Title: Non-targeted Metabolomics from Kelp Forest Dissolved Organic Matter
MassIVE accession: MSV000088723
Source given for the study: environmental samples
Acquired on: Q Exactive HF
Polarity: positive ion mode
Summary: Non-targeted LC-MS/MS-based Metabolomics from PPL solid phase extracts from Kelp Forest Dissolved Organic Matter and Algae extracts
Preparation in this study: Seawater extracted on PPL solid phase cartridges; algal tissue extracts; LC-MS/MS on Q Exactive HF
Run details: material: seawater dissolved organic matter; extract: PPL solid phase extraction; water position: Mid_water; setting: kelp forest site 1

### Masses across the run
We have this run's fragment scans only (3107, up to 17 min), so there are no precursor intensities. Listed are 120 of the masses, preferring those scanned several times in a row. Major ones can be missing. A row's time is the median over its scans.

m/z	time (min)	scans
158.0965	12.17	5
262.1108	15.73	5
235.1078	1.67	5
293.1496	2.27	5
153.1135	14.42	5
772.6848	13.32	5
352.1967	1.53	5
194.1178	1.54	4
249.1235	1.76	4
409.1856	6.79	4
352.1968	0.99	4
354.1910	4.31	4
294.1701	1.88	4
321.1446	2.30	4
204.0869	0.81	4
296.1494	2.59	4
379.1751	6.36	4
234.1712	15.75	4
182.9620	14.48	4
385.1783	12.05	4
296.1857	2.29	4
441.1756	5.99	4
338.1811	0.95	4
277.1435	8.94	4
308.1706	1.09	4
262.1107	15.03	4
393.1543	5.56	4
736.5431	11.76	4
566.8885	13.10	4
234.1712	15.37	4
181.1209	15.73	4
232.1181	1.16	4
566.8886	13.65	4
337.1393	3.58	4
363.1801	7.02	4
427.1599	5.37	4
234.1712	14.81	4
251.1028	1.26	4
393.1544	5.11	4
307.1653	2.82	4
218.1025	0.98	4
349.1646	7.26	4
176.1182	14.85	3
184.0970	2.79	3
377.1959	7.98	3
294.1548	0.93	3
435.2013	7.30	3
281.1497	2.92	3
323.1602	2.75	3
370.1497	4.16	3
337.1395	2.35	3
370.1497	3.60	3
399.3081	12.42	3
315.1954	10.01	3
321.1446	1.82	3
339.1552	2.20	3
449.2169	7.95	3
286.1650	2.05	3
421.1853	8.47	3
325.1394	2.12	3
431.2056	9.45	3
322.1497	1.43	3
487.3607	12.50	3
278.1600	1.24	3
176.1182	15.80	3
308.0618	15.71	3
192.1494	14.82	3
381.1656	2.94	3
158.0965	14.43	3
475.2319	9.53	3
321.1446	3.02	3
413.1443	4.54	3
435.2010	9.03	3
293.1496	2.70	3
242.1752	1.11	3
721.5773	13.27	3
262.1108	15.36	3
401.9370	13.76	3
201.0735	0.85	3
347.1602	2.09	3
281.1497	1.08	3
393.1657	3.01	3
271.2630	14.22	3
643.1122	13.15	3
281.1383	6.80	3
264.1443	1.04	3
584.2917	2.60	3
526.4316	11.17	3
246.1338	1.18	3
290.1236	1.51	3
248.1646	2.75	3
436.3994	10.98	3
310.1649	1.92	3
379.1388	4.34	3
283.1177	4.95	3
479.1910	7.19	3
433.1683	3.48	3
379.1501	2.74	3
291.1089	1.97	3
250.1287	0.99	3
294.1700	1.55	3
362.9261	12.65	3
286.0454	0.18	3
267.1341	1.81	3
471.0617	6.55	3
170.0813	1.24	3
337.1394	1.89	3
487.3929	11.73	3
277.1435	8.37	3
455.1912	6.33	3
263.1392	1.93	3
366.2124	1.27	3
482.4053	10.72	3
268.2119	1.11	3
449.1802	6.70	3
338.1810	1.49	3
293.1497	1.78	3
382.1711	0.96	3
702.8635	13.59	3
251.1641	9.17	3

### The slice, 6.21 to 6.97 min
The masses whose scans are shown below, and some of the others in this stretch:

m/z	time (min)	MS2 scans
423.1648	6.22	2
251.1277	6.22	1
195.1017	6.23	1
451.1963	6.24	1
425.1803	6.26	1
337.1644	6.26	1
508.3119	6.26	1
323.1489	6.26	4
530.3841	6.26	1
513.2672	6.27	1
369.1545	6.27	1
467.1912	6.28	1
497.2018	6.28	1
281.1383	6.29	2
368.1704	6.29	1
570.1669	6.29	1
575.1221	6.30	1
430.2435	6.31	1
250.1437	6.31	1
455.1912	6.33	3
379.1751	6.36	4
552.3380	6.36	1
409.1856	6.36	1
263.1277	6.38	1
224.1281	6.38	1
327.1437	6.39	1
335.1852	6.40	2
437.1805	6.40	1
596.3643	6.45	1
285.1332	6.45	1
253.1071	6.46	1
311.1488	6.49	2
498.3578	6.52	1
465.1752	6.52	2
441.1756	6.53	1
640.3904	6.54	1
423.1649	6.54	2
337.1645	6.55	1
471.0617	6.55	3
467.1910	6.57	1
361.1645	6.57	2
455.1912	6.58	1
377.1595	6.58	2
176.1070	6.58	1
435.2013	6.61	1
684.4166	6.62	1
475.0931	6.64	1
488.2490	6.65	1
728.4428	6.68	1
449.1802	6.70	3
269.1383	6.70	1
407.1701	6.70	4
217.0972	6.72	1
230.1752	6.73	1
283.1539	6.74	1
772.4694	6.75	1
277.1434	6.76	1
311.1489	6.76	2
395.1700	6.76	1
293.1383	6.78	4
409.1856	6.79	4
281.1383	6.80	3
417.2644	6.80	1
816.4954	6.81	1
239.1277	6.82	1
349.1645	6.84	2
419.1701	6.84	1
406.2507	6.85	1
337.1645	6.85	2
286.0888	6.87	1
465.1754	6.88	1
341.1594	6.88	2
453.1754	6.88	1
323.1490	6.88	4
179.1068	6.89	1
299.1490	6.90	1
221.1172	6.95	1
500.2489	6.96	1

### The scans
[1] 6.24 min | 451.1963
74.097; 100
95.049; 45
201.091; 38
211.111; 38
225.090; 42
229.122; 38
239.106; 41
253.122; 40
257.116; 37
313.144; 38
Ion formula probably C23H31O9+.
Assigned peaks:
  95.049 C6H7O+
  201.091 C13H13O2+
  211.111 C15H15O+
  225.090 C15H13O2+
  229.122 C15H17O2+
  239.106 C16H15O2+
  253.122 C17H17O2+
  313.144 C19H21O4+

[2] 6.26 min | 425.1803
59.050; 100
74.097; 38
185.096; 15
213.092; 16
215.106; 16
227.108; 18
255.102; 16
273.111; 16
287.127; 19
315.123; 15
C21H29O9+; most likely C21H28O9 as [M+H]+. No structure assigned.
Assigned peaks:
  59.050 C3H7O+
  185.096 C13H13O+
  213.092 C14H13O2+
  215.106 C14H15O2+
  227.108 C15H15O2+
  287.127 C17H19O4+
  315.123 C18H19O5+

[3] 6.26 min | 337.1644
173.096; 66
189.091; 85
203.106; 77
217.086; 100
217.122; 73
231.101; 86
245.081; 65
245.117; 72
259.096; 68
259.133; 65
C18H25O6+; most likely C18H24O6 as [M+H]+. No structure assigned.
Assigned peaks:
  173.096 C12H13O+
  189.091 C12H13O2+
  203.106 C13H15O2+
  217.086 C13H13O3+
  217.122 C14H17O2+
  231.101 C14H15O3+
  245.117 C15H17O3+
  259.096 C15H15O4+
  259.133 C16H19O3+

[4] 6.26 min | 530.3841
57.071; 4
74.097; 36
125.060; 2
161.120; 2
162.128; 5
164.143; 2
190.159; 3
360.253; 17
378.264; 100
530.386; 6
Ion formula probably C32H52NO5+.
Assigned peaks:
  74.097 C4H12N+
  162.128 C11H16N+
  360.253 C22H34NO3+
  378.264 C22H36NO4+
  530.386 precursor

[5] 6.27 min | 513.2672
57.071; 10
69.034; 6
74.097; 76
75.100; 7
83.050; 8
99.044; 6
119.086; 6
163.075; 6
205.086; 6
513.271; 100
Low-mass fragments fit 119.086 C9H11+, 99.044 C5H7O2+, 83.050 C5H7O+, 69.034 C4H5O+. Formula: undetermined. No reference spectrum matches.

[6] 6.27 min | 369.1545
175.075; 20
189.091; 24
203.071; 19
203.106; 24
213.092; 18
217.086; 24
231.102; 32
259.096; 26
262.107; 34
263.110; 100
C18H25O8+; most likely C18H24O8 as [M+H]+. No structure assigned.
Assigned peaks:
  175.075 C11H11O2+
  189.091 C12H13O2+
  203.071 C12H11O3+
  203.106 C13H15O2+
  217.086 C13H13O3+
  231.102 C14H15O3+
  259.096 C15H15O4+

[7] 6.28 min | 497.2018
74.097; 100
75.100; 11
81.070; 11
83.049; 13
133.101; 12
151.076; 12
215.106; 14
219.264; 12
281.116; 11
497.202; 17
Low-mass fragments fit 133.101 C10H13+, 83.049 C5H7O+, 81.070 C6H9+. Formula: undetermined. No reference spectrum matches.

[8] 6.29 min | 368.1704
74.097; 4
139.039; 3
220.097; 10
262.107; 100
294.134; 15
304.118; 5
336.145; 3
Composition C18H26NO7+; not identified further.
Assigned peaks:
  220.097 C12H14NO3+
  262.107 C14H16NO4+
  294.134 C15H20NO5+
  304.118 C16H18NO5+

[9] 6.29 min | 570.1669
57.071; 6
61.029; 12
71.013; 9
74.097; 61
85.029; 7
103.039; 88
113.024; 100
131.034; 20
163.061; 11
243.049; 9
Composition C21H32NO17+; not identified further. Class: Carboxylic acids and derivatives.
Assigned peaks:
  57.071 C4H9+
  61.029 C2H5O2+
  71.013 C3H3O2+
  85.029 C4H5O2+
  103.039 C4H7O3+
  113.024 C5H5O3+
  131.034 C5H7O4+
  163.061 C6H11O5+
  243.049 C10H11O7+

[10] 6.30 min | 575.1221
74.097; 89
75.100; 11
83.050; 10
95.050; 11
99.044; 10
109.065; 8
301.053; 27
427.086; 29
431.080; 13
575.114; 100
Low-mass fragments fit 109.065 C7H9O+, 99.044 C5H7O2+, 95.050 C6H7O+, 83.050 C5H7O+. Formula: undetermined. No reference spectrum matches.

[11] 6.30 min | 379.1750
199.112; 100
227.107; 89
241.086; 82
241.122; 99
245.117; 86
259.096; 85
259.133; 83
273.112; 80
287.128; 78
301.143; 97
C20H27O7+; most likely C20H26O7 as [M+H]+. No structure assigned.
Assigned peaks:
  199.112 C14H15O+
  227.107 C15H15O2+
  245.117 C15H17O3+
  259.096 C15H15O4+
  259.133 C16H19O3+
  273.112 C16H17O4+
  287.128 C17H19O4+
  301.143 C18H21O4+

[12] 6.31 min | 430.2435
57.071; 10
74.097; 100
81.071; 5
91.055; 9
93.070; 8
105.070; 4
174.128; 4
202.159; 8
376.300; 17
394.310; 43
Ion formula probably C21H36NO8+. This spectrum alone may not be enough to confirm it.
Assigned peaks:
  57.071 C4H9+
  74.097 C4H12N+
  81.071 C6H9+
  91.055 C7H7+
  93.070 C7H9+
  105.070 C8H9+
  174.128 C12H16N+
  202.159 C14H20N+
Candidates for C21H35NO8 [M+H]+, with the chance of each:
  0.17 COC(=O)CCC(=O)OCCN1C(C)(C)CC(OC(=O)CCC(=O)OC)CC1(C)C
  0.05 CC1(C)CC(OC(=O)CCCC(=O)O)CC(C)(C)N1CCOC(=O)CCCC(=O)O (in silico)
  0.78 not listed

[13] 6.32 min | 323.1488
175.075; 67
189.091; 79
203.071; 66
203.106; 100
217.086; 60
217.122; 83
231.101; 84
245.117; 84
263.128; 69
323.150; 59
C17H23O6+; most likely C17H22O6 as [M+H]+. No structure assigned.
Assigned peaks:
  175.075 C11H11O2+
  189.091 C12H13O2+
  203.071 C12H11O3+
  217.086 C13H13O3+
  217.122 C14H17O2+
  231.101 C14H15O3+
  245.117 C15H17O3+
  263.128 C15H19O4+
  323.150 precursor

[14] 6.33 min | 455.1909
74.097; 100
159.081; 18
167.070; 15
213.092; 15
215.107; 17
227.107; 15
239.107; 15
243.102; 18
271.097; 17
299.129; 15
Ion formula probably C22H31O10+.
Assigned peaks:
  159.081 C11H11O+
  167.070 C9H11O3+
  213.092 C14H13O2+
  215.107 C14H15O2+
  227.107 C15H15O2+
  239.107 C16H15O2+
  243.102 C15H15O3+

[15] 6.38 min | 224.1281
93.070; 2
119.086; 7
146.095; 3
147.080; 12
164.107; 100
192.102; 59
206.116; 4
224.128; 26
Composition C12H18NO3+; not identified further.
Assigned peaks:
  119.086 C9H11+
  147.080 C10H11O+
  164.107 C10H14NO+
  192.102 C11H14NO2+
  224.128 precursor

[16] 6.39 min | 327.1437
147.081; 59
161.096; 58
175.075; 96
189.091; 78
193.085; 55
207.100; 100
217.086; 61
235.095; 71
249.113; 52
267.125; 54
C16H23O7+; most likely C16H22O7 as [M+H]+. No structure assigned.
Assigned peaks:
  147.081 C10H11O+
  161.096 C11H13O+
  175.075 C11H11O2+
  189.091 C12H13O2+
  217.086 C13H13O3+
  249.113 C14H17O4+

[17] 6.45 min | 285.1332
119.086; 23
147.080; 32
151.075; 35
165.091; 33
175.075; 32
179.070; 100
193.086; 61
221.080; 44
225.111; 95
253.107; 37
C14H21O6+; most likely C14H20O6 as [M+H]+. No structure assigned.
Assigned peaks:
  119.086 C9H11+
  147.080 C10H11O+
  151.075 C9H11O2+
  165.091 C10H13O2+
  175.075 C11H11O2+
  179.070 C10H11O3+
  193.086 C11H13O3+
  221.080 C12H13O4+
  253.107 C13H17O5+

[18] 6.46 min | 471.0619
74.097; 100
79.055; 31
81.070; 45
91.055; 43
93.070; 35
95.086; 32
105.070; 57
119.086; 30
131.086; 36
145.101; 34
Low-mass fragments fit 145.101 C11H13+, 131.086 C10H11+, 119.086 C9H11+, 105.070 C8H9+, 95.086 C7H11+, 93.070 C7H9+, 91.055 C7H7+, 81.070 C6H9+, 79.055 C6H7+, 74.097 C4H12N+. Formula: undetermined. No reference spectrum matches.

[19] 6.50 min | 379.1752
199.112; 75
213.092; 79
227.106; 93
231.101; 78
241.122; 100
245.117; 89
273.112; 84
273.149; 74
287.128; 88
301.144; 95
C20H27O7+; most likely C20H26O7 as [M+H]+. No structure assigned.
Assigned peaks:
  199.112 C14H15O+
  213.092 C14H13O2+
  227.106 C15H15O2+
  231.101 C14H15O3+
  245.117 C15H17O3+
  273.112 C16H17O4+
  273.149 C17H21O3+
  287.128 C17H19O4+
  301.144 C18H21O4+

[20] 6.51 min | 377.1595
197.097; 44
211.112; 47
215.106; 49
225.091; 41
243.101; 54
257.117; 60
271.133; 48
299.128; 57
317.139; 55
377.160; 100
C20H25O7+; most likely C20H24O7 as [M+H]+. No structure assigned.
Assigned peaks:
  197.097 C14H13O+
  211.112 C15H15O+
  215.106 C14H15O2+
  225.091 C15H13O2+
  243.101 C15H15O3+
  257.117 C16H17O3+
  271.133 C17H19O3+
  299.128 C18H19O4+
  317.139 C18H21O5+
  377.160 precursor

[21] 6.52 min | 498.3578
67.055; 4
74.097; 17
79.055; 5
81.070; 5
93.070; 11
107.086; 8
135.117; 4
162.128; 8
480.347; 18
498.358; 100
Composition C31H48NO4+; not identified further.
Assigned peaks:
  67.055 C5H7+
  74.097 C4H12N+
  79.055 C6H7+
  81.070 C6H9+
  93.070 C7H9+
  107.086 C8H11+
  135.117 C10H15+
  162.128 C11H16N+
  480.347 C31H46NO3+
  498.358 precursor

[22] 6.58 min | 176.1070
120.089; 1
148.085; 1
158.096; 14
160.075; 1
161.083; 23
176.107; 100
C11H14NO+; most likely C11H13NO as [M+H]+. No structure assigned.
Assigned peaks:
  158.096 C11H12N+
  161.083 C10H11NO+•
  176.107 precursor
Candidates for C11H13NO [M+H]+, with the chance of each:
  0.18 P-Dimethylaminocinnamaldehyde, CN(C)c1ccc(C=CC=O)cc1
  0.05 2-ethyl-3-methylindol-3-ol, CCC1=Nc2ccccc2C1(C)O
  0.77 not listed

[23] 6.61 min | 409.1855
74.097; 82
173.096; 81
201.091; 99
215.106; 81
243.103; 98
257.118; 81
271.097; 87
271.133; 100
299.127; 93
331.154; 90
C21H29O8+; most likely C21H28O8 as [M+H]+. No structure assigned.
Assigned peaks:
  173.096 C12H13O+
  201.091 C13H13O2+
  215.106 C14H15O2+
  243.103 C15H15O3+
  257.118 C16H17O3+
  271.133 C17H19O3+
  299.127 C18H19O4+
  331.154 C19H23O5+

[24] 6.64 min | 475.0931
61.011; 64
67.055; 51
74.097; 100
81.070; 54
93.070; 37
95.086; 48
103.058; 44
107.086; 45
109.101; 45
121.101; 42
Low-mass fragments fit 121.101 C9H13+, 109.101 C8H13+, 107.086 C8H11+, 95.086 C7H11+, 93.070 C7H9+, 81.070 C6H9+, 74.097 C4H12N+, 67.055 C5H7+. Formula: undetermined. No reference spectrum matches.

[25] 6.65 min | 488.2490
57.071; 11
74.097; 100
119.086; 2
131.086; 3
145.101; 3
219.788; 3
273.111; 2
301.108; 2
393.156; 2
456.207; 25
Ion formula probably C23H38NO10+.
Assigned peaks:
  57.071 C4H9+
  74.097 C4H12N+

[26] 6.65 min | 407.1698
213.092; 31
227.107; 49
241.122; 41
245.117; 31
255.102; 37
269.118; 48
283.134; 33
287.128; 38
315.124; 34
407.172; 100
C21H27O8+; most likely C21H26O8 as [M+H]+. No structure assigned.
Assigned peaks:
  213.092 C14H13O2+
  227.107 C15H15O2+
  241.122 C16H17O2+
  245.117 C15H17O3+
  255.102 C16H15O3+
  269.118 C17H17O3+
  283.134 C18H19O3+
  287.128 C17H19O4+
  407.172 precursor

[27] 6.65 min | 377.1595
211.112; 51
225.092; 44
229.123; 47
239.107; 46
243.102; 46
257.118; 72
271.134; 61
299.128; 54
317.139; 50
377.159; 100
C20H25O7+; most likely C20H24O7 as [M+H]+. No structure assigned.
Assigned peaks:
  211.112 C15H15O+
  225.092 C15H13O2+
  229.123 C15H17O2+
  239.107 C16H15O2+
  243.102 C15H15O3+
  257.118 C16H17O3+
  271.134 C17H19O3+
  299.128 C18H19O4+
  317.139 C18H21O5+
  377.159 precursor

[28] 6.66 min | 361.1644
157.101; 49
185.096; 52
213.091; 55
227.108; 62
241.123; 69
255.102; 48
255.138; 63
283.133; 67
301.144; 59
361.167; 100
C20H25O6+; most likely C20H24O6 as [M+H]+. No structure assigned.
Assigned peaks:
  157.101 C12H13+
  185.096 C13H13O+
  213.091 C14H13O2+
  227.108 C15H15O2+
  241.123 C16H17O2+
  255.102 C16H15O3+
  255.138 C17H19O2+
  283.133 C18H19O3+
  301.144 C18H21O4+
  361.167 precursor

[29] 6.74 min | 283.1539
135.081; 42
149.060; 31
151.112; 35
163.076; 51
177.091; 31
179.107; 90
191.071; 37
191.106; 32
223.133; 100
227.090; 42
C15H23O5+; most likely C15H22O5 as [M+H]+. No structure assigned.
Assigned peaks:
  135.081 C9H11O+
  149.060 C9H9O2+
  151.112 C10H15O+
  163.076 C10H11O2+
  177.091 C11H13O2+
  179.107 C11H15O2+
  191.106 C12H15O2+
  223.133 C13H19O3+

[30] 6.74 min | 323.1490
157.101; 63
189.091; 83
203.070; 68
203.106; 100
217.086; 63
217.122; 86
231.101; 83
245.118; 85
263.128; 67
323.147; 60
Precursor loses C2H4O2 to 263.128. Low-mass fragments fit 157.101 C12H13+. Formula: undetermined. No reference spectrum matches.

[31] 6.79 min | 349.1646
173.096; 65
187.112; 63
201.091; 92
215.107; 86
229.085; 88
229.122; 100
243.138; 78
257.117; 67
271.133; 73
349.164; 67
C19H25O6+; most likely C19H24O6 as [M+H]+. No structure assigned.
Assigned peaks:
  173.096 C12H13O+
  187.112 C13H15O+
  201.091 C13H13O2+
  215.107 C14H15O2+
  229.122 C15H17O2+
  243.138 C16H19O2+
  257.117 C16H17O3+
  271.133 C17H19O3+
  349.164 precursor

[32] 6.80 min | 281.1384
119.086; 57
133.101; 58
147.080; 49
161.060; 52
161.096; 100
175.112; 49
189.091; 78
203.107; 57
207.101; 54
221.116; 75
C15H21O5+; most likely C15H20O5 as [M+H]+. No structure assigned.
Assigned peaks:
  119.086 C9H11+
  133.101 C10H13+
  147.080 C10H11O+
  161.060 C10H9O2+
  161.096 C11H13O+
  175.112 C12H15O+
  189.091 C12H13O2+
  203.107 C13H15O2+
  207.101 C12H15O3+

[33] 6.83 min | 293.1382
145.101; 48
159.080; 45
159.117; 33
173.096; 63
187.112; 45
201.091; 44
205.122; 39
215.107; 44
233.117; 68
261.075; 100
Composition C16H21O5+; not identified further.
Assigned peaks:
  145.101 C11H13+
  159.080 C11H11O+
  159.117 C12H15+
  173.096 C12H13O+
  187.112 C13H15O+
  201.091 C13H13O2+
  205.122 C13H17O2+
  215.107 C14H15O2+
  233.117 C14H17O3+

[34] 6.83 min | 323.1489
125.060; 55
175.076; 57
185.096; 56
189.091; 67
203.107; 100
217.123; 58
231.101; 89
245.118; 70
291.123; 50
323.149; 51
C17H23O6+; most likely C17H22O6 as [M+H]+. No structure assigned.
Assigned peaks:
  125.060 C7H9O2+
  175.076 C11H11O2+
  185.096 C13H13O+
  189.091 C12H13O2+
  203.107 C13H15O2+
  217.123 C14H17O2+
  231.101 C14H15O3+
  245.118 C15H17O3+
  291.123 C16H19O5+
  323.149 precursor

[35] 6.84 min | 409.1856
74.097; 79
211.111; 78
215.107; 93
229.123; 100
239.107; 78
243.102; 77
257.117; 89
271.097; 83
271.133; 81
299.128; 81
Ion formula probably C21H29O8+.
Assigned peaks:
  211.111 C15H15O+
  215.107 C14H15O2+
  229.123 C15H17O2+
  243.102 C15H15O3+
  257.117 C16H17O3+
  271.133 C17H19O3+
  299.128 C18H19O4+

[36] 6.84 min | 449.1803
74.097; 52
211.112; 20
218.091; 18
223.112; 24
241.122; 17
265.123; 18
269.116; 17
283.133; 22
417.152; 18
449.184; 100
Precursor loses C6H12O6 to 269.116. Formula: undetermined. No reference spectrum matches.

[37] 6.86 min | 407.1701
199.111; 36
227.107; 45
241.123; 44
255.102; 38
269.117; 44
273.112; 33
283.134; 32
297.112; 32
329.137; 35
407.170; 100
C21H27O8+; most likely C21H26O8 as [M+H]+. No structure assigned.
Assigned peaks:
  199.111 C14H15O+
  227.107 C15H15O2+
  241.123 C16H17O2+
  255.102 C16H15O3+
  269.117 C17H17O3+
  273.112 C16H17O4+
  283.134 C18H19O3+
  297.112 C18H17O4+
  407.170 precursor

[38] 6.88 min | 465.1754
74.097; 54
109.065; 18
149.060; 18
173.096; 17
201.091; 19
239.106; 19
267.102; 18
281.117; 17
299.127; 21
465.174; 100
Ion formula probably C23H29O10+.
Assigned peaks:
  109.065 C7H9O+
  149.060 C9H9O2+
  173.096 C12H13O+
  201.091 C13H13O2+
  239.106 C16H15O2+
  267.102 C17H15O3+
  281.117 C18H17O3+
  299.127 C18H19O4+
  465.174 precursor

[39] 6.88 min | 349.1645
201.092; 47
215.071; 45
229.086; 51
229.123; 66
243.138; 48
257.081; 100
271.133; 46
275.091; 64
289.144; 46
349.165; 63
C19H25O6+; most likely C19H24O6 as [M+H]+. No structure assigned.
Assigned peaks:
  201.092 C13H13O2+
  215.071 C13H11O3+
  229.086 C14H13O3+
  229.123 C15H17O2+
  243.138 C16H19O2+
  271.133 C17H19O3+
  275.091 C15H15O5+
  289.144 C17H21O4+
  349.165 precursor

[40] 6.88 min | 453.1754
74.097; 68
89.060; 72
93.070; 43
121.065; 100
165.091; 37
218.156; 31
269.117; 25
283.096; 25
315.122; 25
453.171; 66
Low-mass fragments fit 121.065 C8H9O+, 93.070 C7H9+, 89.060 C4H9O2+, 74.097 C4H12N+. Formula: undetermined. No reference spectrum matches.

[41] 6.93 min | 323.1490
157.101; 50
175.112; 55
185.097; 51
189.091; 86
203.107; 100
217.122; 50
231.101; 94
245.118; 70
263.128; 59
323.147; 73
Precursor loses C2H4O2 to 263.128. Ranked ion formulas (unconfirmed): C17H23O6+, score 0.79. Top candidate: [M+H]+ of C17H22O6. Under C17H23O6+: fragments: 263.128 C15H19O4+, 245.118 C15H17O3+, 231.101 C14H15O3+, 217.122 C14H17O2+, 203.107 C13H15O2+, 189.091 C12H13O2+, 185.097 C13H13O+, 175.112 C12H15O+, 157.101 C12H13+. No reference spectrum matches. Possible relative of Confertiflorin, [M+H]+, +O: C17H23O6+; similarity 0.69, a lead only.

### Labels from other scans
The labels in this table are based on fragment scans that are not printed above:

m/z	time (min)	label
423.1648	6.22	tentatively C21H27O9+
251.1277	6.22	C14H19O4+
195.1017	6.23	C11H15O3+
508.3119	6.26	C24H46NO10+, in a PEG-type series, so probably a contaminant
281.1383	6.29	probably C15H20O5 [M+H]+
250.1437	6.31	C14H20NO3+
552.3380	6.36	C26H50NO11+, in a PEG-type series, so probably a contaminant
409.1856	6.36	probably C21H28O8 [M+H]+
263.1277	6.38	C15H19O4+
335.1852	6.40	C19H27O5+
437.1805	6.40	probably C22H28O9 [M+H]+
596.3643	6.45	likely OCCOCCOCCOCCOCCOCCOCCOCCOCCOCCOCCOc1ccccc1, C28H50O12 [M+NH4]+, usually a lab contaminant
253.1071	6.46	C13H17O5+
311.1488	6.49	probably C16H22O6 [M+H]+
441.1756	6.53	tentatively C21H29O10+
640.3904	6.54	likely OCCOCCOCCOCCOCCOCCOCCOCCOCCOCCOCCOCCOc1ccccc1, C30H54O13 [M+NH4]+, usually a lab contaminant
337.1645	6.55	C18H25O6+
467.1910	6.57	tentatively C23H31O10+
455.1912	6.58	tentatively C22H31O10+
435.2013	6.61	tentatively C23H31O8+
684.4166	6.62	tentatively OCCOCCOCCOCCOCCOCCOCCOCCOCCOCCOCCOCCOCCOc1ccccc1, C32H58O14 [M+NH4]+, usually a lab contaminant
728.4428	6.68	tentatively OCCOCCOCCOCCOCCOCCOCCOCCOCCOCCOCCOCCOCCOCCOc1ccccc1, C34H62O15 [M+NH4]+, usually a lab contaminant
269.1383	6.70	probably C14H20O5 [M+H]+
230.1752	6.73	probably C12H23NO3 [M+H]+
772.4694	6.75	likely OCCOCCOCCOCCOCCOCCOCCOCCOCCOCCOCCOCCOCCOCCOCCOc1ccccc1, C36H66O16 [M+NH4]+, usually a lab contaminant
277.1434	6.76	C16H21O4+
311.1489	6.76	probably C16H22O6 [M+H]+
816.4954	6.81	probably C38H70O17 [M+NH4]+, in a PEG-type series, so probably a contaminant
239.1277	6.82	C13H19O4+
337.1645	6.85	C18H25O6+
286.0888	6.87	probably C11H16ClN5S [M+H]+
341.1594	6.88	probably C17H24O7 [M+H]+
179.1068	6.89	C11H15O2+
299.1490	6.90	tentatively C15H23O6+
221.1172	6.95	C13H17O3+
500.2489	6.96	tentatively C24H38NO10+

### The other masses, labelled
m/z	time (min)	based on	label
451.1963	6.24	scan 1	tentatively C23H31O9+
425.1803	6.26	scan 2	probably C21H28O9 [M+H]+
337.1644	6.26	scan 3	probably C18H24O6 [M+H]+
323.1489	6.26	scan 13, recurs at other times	probably C17H22O6 [M+H]+ (perhaps background, or a peak's tail)
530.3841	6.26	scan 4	tentatively C32H52NO5+
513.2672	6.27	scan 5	unlabelled
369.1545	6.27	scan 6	probably C18H24O8 [M+H]+
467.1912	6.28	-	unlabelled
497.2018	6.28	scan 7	unlabelled
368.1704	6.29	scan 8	C18H26NO7+
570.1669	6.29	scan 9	C21H32NO17+
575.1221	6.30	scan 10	unlabelled
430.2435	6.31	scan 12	tentatively C21H36NO8+
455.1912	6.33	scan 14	tentatively C22H31O10+
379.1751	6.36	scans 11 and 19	probably C20H26O7 [M+H]+
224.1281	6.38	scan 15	C12H18NO3+
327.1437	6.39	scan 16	probably C16H22O7 [M+H]+
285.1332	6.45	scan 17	probably C14H20O6 [M+H]+
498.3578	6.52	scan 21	C31H48NO4+
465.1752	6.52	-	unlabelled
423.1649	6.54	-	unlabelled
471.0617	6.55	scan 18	unlabelled
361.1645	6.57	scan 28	probably C20H24O6 [M+H]+
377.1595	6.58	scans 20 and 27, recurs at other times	probably C20H24O7 [M+H]+ (perhaps background, or a peak's tail)
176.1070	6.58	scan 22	probably C11H13NO [M+H]+
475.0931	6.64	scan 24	unlabelled
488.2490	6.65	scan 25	tentatively C23H38NO10+
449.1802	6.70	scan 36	unlabelled
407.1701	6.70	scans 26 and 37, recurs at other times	probably C21H26O8 [M+H]+ (perhaps background, or a peak's tail)
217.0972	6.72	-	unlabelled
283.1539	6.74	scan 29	probably C15H22O5 [M+H]+
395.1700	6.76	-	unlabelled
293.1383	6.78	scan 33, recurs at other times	C16H21O5+ (perhaps background, or a peak's tail)
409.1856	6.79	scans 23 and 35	probably C21H28O8 [M+H]+
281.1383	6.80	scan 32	probably C15H20O5 [M+H]+
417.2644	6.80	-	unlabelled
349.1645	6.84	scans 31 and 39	probably C19H24O6 [M+H]+
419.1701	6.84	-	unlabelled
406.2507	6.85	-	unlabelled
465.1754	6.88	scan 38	tentatively C23H29O10+
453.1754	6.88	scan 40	unlabelled
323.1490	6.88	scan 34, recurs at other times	probably C17H22O6 [M+H]+ (perhaps background, or a peak's tail)